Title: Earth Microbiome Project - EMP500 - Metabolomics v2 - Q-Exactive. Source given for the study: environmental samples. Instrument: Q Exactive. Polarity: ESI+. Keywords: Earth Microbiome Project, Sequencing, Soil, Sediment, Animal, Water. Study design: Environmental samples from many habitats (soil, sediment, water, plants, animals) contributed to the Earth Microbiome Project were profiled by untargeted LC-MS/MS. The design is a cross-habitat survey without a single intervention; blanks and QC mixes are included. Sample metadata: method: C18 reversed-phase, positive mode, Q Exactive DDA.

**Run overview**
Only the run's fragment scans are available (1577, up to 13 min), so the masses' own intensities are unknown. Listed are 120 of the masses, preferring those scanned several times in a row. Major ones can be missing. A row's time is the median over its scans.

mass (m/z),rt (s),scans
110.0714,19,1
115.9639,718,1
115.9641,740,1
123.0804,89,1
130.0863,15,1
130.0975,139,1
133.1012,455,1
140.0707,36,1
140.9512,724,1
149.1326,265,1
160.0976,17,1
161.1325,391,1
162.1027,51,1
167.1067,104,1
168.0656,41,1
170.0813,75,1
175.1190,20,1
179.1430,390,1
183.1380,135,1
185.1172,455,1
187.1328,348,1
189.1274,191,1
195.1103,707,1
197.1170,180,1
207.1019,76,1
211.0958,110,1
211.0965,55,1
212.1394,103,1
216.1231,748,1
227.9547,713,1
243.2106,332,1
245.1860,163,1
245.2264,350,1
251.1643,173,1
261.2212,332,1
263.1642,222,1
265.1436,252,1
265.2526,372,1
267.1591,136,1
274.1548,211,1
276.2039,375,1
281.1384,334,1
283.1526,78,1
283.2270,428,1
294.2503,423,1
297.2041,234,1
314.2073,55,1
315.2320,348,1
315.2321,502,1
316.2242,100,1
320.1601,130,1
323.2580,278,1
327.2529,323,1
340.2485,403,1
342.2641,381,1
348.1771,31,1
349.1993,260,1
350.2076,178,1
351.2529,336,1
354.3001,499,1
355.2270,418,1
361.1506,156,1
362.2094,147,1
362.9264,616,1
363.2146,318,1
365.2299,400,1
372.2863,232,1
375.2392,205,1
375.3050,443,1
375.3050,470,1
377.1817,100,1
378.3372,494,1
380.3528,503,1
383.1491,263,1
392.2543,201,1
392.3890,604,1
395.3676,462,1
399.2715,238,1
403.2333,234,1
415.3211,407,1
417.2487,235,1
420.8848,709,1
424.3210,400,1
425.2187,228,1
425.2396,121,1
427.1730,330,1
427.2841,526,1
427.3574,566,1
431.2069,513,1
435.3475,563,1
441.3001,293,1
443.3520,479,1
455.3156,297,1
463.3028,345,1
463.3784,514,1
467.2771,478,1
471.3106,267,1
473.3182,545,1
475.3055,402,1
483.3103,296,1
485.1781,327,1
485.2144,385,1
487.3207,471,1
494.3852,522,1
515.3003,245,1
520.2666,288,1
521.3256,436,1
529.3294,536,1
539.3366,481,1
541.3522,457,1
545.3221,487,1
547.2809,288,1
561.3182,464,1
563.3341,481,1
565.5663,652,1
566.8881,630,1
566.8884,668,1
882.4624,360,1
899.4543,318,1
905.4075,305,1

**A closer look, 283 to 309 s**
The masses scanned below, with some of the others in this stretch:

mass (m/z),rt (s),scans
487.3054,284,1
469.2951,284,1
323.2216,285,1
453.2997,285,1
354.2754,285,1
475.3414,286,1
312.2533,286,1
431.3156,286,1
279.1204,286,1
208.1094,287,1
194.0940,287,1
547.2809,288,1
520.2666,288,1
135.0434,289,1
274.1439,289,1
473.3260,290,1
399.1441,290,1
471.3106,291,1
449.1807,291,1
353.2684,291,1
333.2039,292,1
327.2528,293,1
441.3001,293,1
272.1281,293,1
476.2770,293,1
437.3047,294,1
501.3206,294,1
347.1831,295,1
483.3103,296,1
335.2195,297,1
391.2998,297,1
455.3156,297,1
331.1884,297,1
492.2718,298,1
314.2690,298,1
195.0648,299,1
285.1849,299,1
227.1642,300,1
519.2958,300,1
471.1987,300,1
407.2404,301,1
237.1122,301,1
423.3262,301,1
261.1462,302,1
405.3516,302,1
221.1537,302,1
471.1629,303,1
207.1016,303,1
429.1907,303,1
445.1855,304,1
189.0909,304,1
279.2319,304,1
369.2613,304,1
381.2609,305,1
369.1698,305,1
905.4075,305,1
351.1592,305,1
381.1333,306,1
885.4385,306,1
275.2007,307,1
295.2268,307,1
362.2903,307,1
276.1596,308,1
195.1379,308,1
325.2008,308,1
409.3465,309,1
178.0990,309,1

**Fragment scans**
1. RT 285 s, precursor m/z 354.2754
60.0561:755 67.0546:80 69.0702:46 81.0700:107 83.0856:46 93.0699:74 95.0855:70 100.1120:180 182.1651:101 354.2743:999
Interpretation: Tentative composition C19H36N3O3+.
Peak assignments: 67.0546: C5H7+; 69.0702: C5H9+; 81.0700: C6H9+; 83.0856: C6H11+; 93.0699: C7H9+; 95.0855: C7H11+; 100.1120: C6H14N+; 182.1651: C10H20N3+; 354.2743: C19H36N3O3+ (precursor)

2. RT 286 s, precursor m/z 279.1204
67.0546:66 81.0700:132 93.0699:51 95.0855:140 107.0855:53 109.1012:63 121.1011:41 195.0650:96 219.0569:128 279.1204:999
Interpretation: Fragments with one fitting formula: 109.1012 C8H13+, 107.0855 C8H11+, 95.0855 C7H11+, 93.0699 C7H9+, 81.0700 C6H9+, 67.0546 C5H7+. Formula: undetermined. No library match.

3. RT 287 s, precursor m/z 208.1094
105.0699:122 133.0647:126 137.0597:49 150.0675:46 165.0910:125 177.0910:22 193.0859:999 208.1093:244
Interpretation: Putatively alpha-Asarone (C12H16O3, [M]+): CC=Cc1cc(OC)c(OC)cc1OC. (Benzenoids > Phenol ethers).
Peak assignments: 105.0699: C8H9+; 133.0647: C9H9O+; 137.0597: C8H9O2+; 165.0910: C10H13O2+; 177.0910: C11H13O2+; 193.0859: C11H13O3+; 208.1093: C12H16O3+ (precursor)

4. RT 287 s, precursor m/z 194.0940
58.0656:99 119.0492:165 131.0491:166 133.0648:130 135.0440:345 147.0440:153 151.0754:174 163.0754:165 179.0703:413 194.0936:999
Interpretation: Likely calcium adduct ion: CaC5H18N2O3+.

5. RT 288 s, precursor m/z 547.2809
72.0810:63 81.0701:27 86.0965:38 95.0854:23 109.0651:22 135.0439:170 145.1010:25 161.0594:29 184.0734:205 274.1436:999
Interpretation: Tentative composition C32H39N2O6+.
Peak assignments: 72.0810: C4H10N+; 135.0439: C8H7O2+; 274.1436: C16H20NO3+

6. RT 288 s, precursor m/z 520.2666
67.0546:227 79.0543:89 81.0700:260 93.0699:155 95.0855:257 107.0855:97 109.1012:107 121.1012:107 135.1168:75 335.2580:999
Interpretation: Composition C24H43NO9P+; not identified further. Likely class: Glycerophospholipids.
Peak assignments: 67.0546: C5H7+; 79.0543: C6H7+; 81.0700: C6H9+; 93.0699: C7H9+; 95.0855: C7H11+; 107.0855: C8H11+; 109.1012: C8H13+; 335.2580: C21H35O3+

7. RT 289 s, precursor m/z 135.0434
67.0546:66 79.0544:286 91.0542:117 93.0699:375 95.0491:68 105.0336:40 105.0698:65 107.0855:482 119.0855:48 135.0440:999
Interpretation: Neutral losses: CO2 to 91.0542. Fragments with one fitting formula: 95.0491 C6H7O+, 91.0542 C7H7+, 79.0544 C6H7+, 67.0546 C5H7+. Formula: undetermined. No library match.

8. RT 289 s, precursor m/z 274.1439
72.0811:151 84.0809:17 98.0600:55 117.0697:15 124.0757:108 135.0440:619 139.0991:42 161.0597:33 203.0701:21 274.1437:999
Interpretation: Composition C16H20NO3+; not identified further. Likely class: Benzodioxoles.
Peak assignments: 72.0811: C4H10N+; 98.0600: C5H8NO+; 124.0757: C7H10NO+; 135.0440: C8H7O2+; 161.0597: C10H9O2+; 274.1437: C16H20NO3+ (precursor)

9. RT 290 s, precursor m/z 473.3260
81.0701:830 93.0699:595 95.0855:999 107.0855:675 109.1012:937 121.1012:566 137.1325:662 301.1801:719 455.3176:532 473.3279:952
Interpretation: Fragments with one fitting formula: 137.1325 C10H17+, 109.1012 C8H13+, 107.0855 C8H11+, 95.0855 C7H11+, 93.0699 C7H9+, 81.0701 C6H9+. Formula: undetermined. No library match.

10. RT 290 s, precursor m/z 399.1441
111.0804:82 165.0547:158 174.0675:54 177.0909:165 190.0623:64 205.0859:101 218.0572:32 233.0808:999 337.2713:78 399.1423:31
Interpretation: C22H23O7+; most likely C22H22O7 as [M+H]+. No structure assigned.
Peak assignments: 111.0804: C7H11O+; 165.0547: C9H9O3+; 177.0909: C11H13O2+; 205.0859: C12H13O3+; 233.0808: C13H13O4+; 399.1423: C22H23O7+ (precursor)

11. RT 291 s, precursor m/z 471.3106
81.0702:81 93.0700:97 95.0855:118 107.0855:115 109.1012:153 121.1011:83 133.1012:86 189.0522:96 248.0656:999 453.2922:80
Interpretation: Composition C29H43O5+; not identified further. A better scan would help confirm this.

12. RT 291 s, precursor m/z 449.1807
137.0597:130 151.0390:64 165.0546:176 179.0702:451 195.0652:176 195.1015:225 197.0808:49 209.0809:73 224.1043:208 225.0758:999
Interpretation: Tentative composition C23H29O9+.
Peak assignments: 137.0597: C8H9O2+; 151.0390: C8H7O3+; 165.0546: C9H9O3+; 179.0702: C10H11O3+; 195.0652: C10H11O4+; 195.1015: C11H15O3+; 197.0808: C10H13O4+; 209.0809: C11H13O4+; 224.1043: C12H16O4+•; 225.0758: C11H13O5+

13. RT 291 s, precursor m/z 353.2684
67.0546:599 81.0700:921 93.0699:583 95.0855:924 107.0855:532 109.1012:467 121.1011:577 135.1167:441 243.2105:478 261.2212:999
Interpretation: Tentatively the lipid MG 18:3 (C21H36O4, [M+H]+).
Peak assignments: 67.0546: C5H7+; 81.0700: C6H9+; 93.0699: C7H9+; 95.0855: C7H11+; 107.0855: C8H11+; 109.1012: C8H13+; 243.2105: C18H27+; 261.2212: C18H29O+

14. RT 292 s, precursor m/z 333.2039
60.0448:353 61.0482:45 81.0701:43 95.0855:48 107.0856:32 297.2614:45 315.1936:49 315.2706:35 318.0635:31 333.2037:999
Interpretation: Tentative composition C18H30NaO4+. A better scan would help confirm this.

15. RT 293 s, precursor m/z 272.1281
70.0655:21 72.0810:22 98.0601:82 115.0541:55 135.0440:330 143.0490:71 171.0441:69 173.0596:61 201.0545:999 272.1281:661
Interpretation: [M+H]+ of Piperyline (C16H17NO3); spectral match. O=C(C=CC=Cc1ccc2c(c1)OCO2)N1CCCC1. Class: Organoheterocyclic compounds > Benzodioxoles.
Peak assignments: 98.0601: C5H8NO+ (*C(=O)N1CCCC1); 115.0541: C9H7+; 135.0440: C8H7O2+; 143.0490: C10H7O+; 171.0441: C11H7O2+; 173.0596: C11H9O2+ (*C=CC=Cc1ccc2c(c1)OCO2); 201.0545: C12H9O3+ (*C(=O)C=CC=Cc1ccc2c(c1)OCO2); 272.1281: C16H18NO3+ (precursor)

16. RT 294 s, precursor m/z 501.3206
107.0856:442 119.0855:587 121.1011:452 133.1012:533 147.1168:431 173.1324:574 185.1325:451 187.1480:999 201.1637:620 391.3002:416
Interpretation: Level 3: related to the [M+H]+ ion of ilexgeninA, CC1CCC2(C(=O)O)CCC3(C)C(=CCC4C5(C)CCC(O)C(C)(C(=O)O)C5CCC43C)C2C1(C)O, with -H2 (-2.0157 Da). So [M+H]+ of C30H44O6. The scaffold is a hypothesis.
Peak assignments: 107.0856: C8H11+; 119.0855: C9H11+; 147.1168: C11H15+; 173.1324: C13H17+; 185.1325: C14H17+; 187.1480: C14H19+; 201.1637: C15H21+; 391.3002: C28H39O+

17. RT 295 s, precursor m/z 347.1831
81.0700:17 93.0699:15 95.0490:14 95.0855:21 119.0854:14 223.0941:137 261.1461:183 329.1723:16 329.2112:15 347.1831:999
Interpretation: Tentative composition C18H28NaO5+.
Peak assignments: 81.0700: C6H9+; 93.0699: C7H9+; 95.0490: C6H7O+; 95.0855: C7H11+; 119.0854: C9H11+; 223.0941: C10H16NaO4+; 261.1461: C14H22NaO3+; 329.1723: C18H26NaO4+; 347.1831: C18H28NaO5+ (precursor)

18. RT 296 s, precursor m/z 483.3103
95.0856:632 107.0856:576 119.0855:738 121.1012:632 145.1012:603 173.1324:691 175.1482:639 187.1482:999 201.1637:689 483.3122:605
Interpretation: Appears at about the same time as scan 16, and together they fit one molecule, C30H44O6, as [M+H]+ there and [M+H-H2O]+ here. The ion is then C30H43O5+.
Peak assignments: 95.0856: C7H11+; 107.0856: C8H11+; 119.0855: C9H11+; 145.1012: C11H13+; 173.1324: C13H17+; 175.1482: C13H19+; 187.1482: C14H19+; 201.1637: C15H21+; 483.3122: C30H43O5+ (precursor)

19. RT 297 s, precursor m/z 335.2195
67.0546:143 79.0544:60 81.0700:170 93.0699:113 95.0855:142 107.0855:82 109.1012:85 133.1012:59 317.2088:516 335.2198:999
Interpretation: Tentative composition C18H32NaO4+.
Peak assignments: 67.0546: C5H7+; 79.0544: C6H7+; 81.0700: C6H9+; 93.0699: C7H9+; 95.0855: C7H11+; 107.0855: C8H11+; 109.1012: C8H13+; 317.2088: C18H30NaO3+; 335.2198: C18H32NaO4+ (precursor)

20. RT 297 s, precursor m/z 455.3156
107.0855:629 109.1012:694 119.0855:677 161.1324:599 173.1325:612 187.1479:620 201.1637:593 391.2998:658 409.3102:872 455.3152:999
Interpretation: Neutral losses: CH2O2 to 409.3102, CH2O2 + H2O to 391.2998. Fragments with one fitting formula: 173.1325 C13H17+, 161.1324 C12H17+, 119.0855 C9H11+, 109.1012 C8H13+, 107.0855 C8H11+. Formula: undetermined. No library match.

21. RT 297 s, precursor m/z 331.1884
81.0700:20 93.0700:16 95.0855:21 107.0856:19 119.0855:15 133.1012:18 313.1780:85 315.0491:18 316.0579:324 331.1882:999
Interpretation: Tentative composition C18H28NaO4+. A better scan would help confirm this.

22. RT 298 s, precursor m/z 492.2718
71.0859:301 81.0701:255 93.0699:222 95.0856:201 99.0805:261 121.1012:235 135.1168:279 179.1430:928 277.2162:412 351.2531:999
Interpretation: Tentative composition C23H43NO8P+. Likely class: Glycerophospholipids.
Peak assignments: 71.0859: C5H11+; 81.0701: C6H9+; 93.0699: C7H9+; 95.0856: C7H11+; 99.0805: C6H11O+; 179.1430: C12H19O+; 277.2162: C18H29O2+; 351.2531: C21H35O4+

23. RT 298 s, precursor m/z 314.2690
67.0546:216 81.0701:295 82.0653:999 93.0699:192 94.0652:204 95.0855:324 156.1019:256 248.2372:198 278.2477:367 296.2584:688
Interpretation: Level 3: related to SPB 17:1;O2, with +CO (+27.9949 Da). So [M+H]+ of C18H35NO3. The scaffold is a hypothesis.
Peak assignments: 67.0546: C5H7+; 81.0701: C6H9+; 82.0653: C5H8N+; 93.0699: C7H9+; 95.0855: C7H11+; 248.2372: C17H30N+; 278.2477: C18H32NO+; 296.2584: C18H34NO2+

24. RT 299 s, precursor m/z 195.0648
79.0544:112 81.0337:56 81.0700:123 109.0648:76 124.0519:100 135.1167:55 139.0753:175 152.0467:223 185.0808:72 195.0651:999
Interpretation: Tentatively 3,4,5-Trimethoxybenzoic acid, COc1cc(C(=O)O)cc(OC)c1OC (C10H12O5, [M+H-H2O]+).
Ranked candidates for C10H12O5 [M+H-H2O]+: 3,4,5-Trimethoxybenzoic acid, COc1cc(C(=O)O)cc(OC)c1OC: 51%; none of these: 49%
Peak assignments: 79.0544: C6H7+; 81.0337: C5H5O+; 81.0700: C6H9+; 109.0648: C7H9O+; 124.0519: C7H8O2+•; 139.0753: C8H11O2+; 152.0467: C8H8O3+•; 195.0651: C10H11O4+ (precursor)

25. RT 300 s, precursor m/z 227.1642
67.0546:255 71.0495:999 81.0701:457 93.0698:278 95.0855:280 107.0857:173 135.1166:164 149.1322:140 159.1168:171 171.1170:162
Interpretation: Tentatively the lipid FA 12:2;O methyl ester (C13H22O3, [M+H]+).
Peak assignments: 67.0546: C5H7+; 71.0495: C4H7O+; 81.0701: C6H9+; 93.0698: C7H9+; 95.0855: C7H11+; 107.0857: C8H11+; 149.1322: C11H17+; 159.1168: C12H15+

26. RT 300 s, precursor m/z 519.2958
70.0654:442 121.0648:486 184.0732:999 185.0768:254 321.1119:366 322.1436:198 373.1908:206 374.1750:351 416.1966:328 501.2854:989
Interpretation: Neutral losses: H2O to 501.2854. Fragments with one fitting formula: 121.0648 C8H9O+, 70.0654 C4H8N+. Candidate ion formulas, none certain: C30H39N4O4+, score 0.18. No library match.

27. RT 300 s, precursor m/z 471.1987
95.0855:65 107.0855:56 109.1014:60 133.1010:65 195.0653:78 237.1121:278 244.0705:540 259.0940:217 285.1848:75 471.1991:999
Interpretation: C24H32NaO8+; most likely C24H32O8 as [M+Na]+. No structure assigned.
Peak assignments: 95.0855: C7H11+; 107.0855: C8H11+; 109.1014: C8H13+; 195.0653: C10H11O4+; 237.1121: C13H17O4+; 244.0705: C12H13NaO4+•; 259.0940: C13H16NaO4+; 285.1848: C19H25O2+; 471.1991: C24H32NaO8+ (precursor)

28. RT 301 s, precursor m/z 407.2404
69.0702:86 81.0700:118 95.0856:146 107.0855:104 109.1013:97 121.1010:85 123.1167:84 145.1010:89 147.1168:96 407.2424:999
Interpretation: Tentative composition C21H36NaO6+.
Peak assignments: 69.0702: C5H9+; 81.0700: C6H9+; 95.0856: C7H11+; 107.0855: C8H11+; 109.1013: C8H13+; 123.1167: C9H15+; 145.1010: C11H13+; 147.1168: C11H15+; 407.2424: C21H36NaO6+ (precursor)

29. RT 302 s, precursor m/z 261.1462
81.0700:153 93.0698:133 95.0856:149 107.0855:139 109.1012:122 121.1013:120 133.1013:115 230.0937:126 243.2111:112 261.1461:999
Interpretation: Tentative composition C14H22NaO3+.
Peak assignments: 81.0700: C6H9+; 93.0698: C7H9+; 95.0856: C7H11+; 107.0855: C8H11+; 109.1012: C8H13+; 261.1461: C14H22NaO3+ (precursor)

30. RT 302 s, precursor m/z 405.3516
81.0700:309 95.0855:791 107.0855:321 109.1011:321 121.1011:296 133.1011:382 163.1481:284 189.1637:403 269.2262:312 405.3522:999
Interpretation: Composition C30H45+; not identified further.
Peak assignments: 81.0700: C6H9+; 95.0855: C7H11+; 107.0855: C8H11+; 109.1011: C8H13+; 163.1481: C12H19+; 189.1637: C14H21+; 269.2262: C20H29+; 405.3522: C30H45+ (precursor)

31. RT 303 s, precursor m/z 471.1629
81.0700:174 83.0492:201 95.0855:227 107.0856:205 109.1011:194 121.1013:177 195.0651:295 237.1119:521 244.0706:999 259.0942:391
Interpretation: Tentative composition C23H28NaO9+.
Peak assignments: 81.0700: C6H9+; 83.0492: C5H7O+; 95.0855: C7H11+; 107.0856: C8H11+; 109.1011: C8H13+; 195.0651: C10H11O4+; 237.1119: C13H17O4+; 244.0706: C12H13NaO4+•; 259.0942: C13H16NaO4+

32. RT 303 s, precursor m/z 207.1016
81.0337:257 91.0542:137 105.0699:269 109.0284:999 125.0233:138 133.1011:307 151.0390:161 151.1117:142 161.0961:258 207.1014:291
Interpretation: Composition C12H15O3+; not identified further.
Peak assignments: 81.0337: C5H5O+; 91.0542: C7H7+; 105.0699: C8H9+; 109.0284: C6H5O2+; 125.0233: C6H5O3+; 151.0390: C8H7O3+; 151.1117: C10H15O+; 161.0961: C11H13O+; 207.1014: C12H15O3+ (precursor)

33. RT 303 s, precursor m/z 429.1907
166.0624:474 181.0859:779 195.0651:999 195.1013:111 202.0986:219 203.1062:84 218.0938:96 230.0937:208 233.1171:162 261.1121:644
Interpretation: Composition C24H29O7+; not identified further.
Peak assignments: 166.0624: C9H10O3+•; 181.0859: C10H13O3+; 195.0651: C10H11O4+; 195.1013: C11H15O3+; 202.0986: C13H14O2+•; 203.1062: C13H15O2+; 230.0937: C14H14O3+•; 233.1171: C14H17O3+; 261.1121: C15H17O4+

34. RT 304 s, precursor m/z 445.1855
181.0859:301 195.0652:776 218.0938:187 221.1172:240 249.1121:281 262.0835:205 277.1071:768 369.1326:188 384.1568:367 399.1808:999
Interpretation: Composition C24H29O8+; not identified further.
Peak assignments: 181.0859: C10H13O3+; 195.0652: C10H11O4+; 218.0938: C13H14O3+•; 221.1172: C13H17O3+; 249.1121: C14H17O4+; 262.0835: C14H14O5+•; 277.1071: C15H17O5+; 369.1326: C21H21O6+; 384.1568: C22H24O6+•; 399.1808: C23H27O6+

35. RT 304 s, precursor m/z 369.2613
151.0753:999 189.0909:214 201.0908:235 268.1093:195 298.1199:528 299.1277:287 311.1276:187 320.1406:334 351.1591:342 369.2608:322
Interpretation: Composition C19H38NaO5+; not identified further. This ion alone may not settle the call. Much of the strong signal is not assigned to this ion.

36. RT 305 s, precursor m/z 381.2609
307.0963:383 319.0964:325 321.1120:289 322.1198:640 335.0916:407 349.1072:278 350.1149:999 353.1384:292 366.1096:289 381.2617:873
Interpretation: Tentative composition C20H38NaO5+. This ion alone may not settle the call.

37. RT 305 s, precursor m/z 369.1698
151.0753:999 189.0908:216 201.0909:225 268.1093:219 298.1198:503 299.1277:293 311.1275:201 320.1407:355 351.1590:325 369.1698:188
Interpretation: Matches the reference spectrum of eudesmin. Formula C22H26O6, ion [M+H-H2O]+, structure COc1ccc(C2OCC3C(c4ccc(OC)c(OC)c4)OCC23)cc1OC. Class: Lignans, neolignans and related compounds > Furanoid lignans.
Peak assignments: 151.0753: C9H11O2+; 189.0908: C12H13O2+; 201.0909: C13H13O2+; 268.1093: C17H16O3+•; 298.1198: C18H18O4+•; 299.1277: C18H19O4+; 311.1275: C19H19O4+; 320.1407: C21H20O3+•; 351.1590: C22H23O4+; 369.1698: C22H25O5+ (precursor)

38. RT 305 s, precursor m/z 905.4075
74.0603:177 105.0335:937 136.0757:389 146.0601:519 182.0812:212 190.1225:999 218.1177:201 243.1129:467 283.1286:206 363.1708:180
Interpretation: Fragments with one fitting formula: 136.0757 C8H10NO+, 74.0603 C3H8NO+. Formula: undetermined. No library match.

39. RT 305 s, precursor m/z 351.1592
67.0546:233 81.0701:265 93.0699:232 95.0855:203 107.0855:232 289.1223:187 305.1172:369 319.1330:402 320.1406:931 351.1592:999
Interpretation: Tentative composition C22H23O4+.
Peak assignments: 67.0546: C5H7+; 81.0701: C6H9+; 93.0699: C7H9+; 95.0855: C7H11+; 107.0855: C8H11+; 289.1223: C20H17O2+; 305.1172: C20H17O3+; 319.1330: C21H19O3+; 320.1406: C21H20O3+•; 351.1592: C22H23O4+ (precursor)

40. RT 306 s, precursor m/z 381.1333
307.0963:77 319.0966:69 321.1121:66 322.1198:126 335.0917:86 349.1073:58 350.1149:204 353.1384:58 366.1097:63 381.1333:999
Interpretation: Composition C22H21O6+; not identified further.
Peak assignments: 307.0963: C19H15O4+; 319.0966: C20H15O4+; 321.1121: C20H17O4+; 322.1198: C20H18O4+•; 335.0917: C20H15O5+; 349.1073: C21H17O5+; 350.1149: C21H18O5+•; 353.1384: C21H21O5+; 366.1097: C21H18O6+•; 381.1333: C22H21O6+ (precursor)

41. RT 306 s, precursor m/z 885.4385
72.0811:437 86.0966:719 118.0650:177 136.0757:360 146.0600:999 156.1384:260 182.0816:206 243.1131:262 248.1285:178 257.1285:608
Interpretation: Fragments with one fitting formula: 156.1384 C9H18NO+, 136.0757 C8H10NO+, 118.0650 C8H8N+, 86.0966 C5H12N+, 72.0811 C4H10N+. Formula: undetermined. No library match.

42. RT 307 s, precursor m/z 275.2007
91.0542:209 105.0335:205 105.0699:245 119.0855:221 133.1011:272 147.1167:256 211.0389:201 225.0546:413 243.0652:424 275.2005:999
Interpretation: Composition C18H27O2+; not identified further.
Peak assignments: 91.0542: C7H7+; 105.0335: C7H5O+; 105.0699: C8H9+; 119.0855: C9H11+; 147.1167: C11H15+; 275.2005: C18H27O2+ (precursor)

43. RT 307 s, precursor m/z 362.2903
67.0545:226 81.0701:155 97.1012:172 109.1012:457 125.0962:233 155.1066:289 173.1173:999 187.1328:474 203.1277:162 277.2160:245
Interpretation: C19H40NO5+; most likely C19H36O5 as [M+NH4]+. No structure assigned. Likely class: Fatty Acyls.
Peak assignments: 67.0545: C5H7+; 81.0701: C6H9+; 97.1012: C7H13+; 109.1012: C8H13+; 125.0962: C8H13O+; 155.1066: C9H15O2+; 173.1173: C9H17O3+; 187.1328: C10H19O3+; 203.1277: C10H19O4+; 277.2160: C18H29O2+

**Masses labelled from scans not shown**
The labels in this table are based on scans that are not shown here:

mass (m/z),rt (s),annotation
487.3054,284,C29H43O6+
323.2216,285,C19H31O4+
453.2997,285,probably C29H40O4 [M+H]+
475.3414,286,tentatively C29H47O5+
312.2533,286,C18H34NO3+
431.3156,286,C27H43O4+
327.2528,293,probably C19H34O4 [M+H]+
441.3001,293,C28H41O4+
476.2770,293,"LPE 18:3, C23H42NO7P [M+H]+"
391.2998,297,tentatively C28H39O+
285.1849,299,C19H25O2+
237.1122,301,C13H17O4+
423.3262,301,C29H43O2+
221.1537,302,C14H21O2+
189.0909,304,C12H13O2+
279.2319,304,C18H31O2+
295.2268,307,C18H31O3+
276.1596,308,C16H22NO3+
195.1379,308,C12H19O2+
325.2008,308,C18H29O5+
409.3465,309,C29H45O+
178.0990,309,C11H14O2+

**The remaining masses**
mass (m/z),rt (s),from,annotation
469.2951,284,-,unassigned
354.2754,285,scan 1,tentatively C19H36N3O3+
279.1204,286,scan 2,unassigned
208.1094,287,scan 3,"putatively alpha-Asarone, C12H16O3 [M]+"
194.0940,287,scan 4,probably a calcium adduct ion
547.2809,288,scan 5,tentatively C32H39N2O6+
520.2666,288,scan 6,C24H43NO9P+
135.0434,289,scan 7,unassigned
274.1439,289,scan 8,C16H20NO3+
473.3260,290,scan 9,unassigned
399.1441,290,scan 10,probably C22H22O7 [M+H]+
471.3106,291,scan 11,probably C29H43O5+
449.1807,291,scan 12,tentatively C23H29O9+
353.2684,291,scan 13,"tentatively MG 18:3, C21H36O4 [M+H]+"
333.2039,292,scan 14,tentatively C18H30NaO4+
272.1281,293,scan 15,"putatively Piperyline, C16H17NO3 [M+H]+"
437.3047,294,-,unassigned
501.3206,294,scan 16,probably C30H44O6 [M+H]+
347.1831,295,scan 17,tentatively C18H28NaO5+
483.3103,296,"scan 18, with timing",probably [M+H-H2O]+ of the molecule that gives 501.3206 (C30H44O6)
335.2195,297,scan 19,tentatively C18H32NaO4+
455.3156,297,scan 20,unassigned
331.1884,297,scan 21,tentatively C18H28NaO4+
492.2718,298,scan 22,tentatively C23H43NO8P+
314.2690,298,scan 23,probably C18H35NO3 [M+H]+
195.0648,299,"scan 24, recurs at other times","tentatively 3,4,5-Trimethoxybenzoic acid, C10H12O5 [M+H-H2O]+ (perhaps background, or a peak's tail)"
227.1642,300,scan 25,"tentatively FA 12:2;O methyl ester, C13H22O3 [M+H]+"
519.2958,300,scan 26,unassigned
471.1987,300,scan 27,probably C24H32O8 [M+Na]+
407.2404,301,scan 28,tentatively C21H36NaO6+
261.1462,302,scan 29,tentatively C14H22NaO3+
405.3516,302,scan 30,C30H45+
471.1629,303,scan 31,tentatively C23H28NaO9+
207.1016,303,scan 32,C12H15O3+
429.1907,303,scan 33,C24H29O7+
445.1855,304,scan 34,C24H29O8+
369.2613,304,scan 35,probably C19H38NaO5+ (the spectrum may be mixed)
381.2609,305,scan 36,tentatively C20H38NaO5+
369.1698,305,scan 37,"putatively eudesmin, C22H26O6 [M+H-H2O]+"
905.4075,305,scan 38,unassigned
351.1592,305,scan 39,tentatively C22H23O4+
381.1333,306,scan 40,C22H21O6+
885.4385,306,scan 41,unassigned
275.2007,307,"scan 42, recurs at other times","C18H27O2+ (perhaps background, or a peak's tail)"
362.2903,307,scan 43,probably C19H36O5 [M+NH4]+

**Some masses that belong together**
- At 294 s, 2 masses probably come from one molecule, C30H44O6: 501.3206 [M+H]+ and 483.3103 [M+H-H2O]+.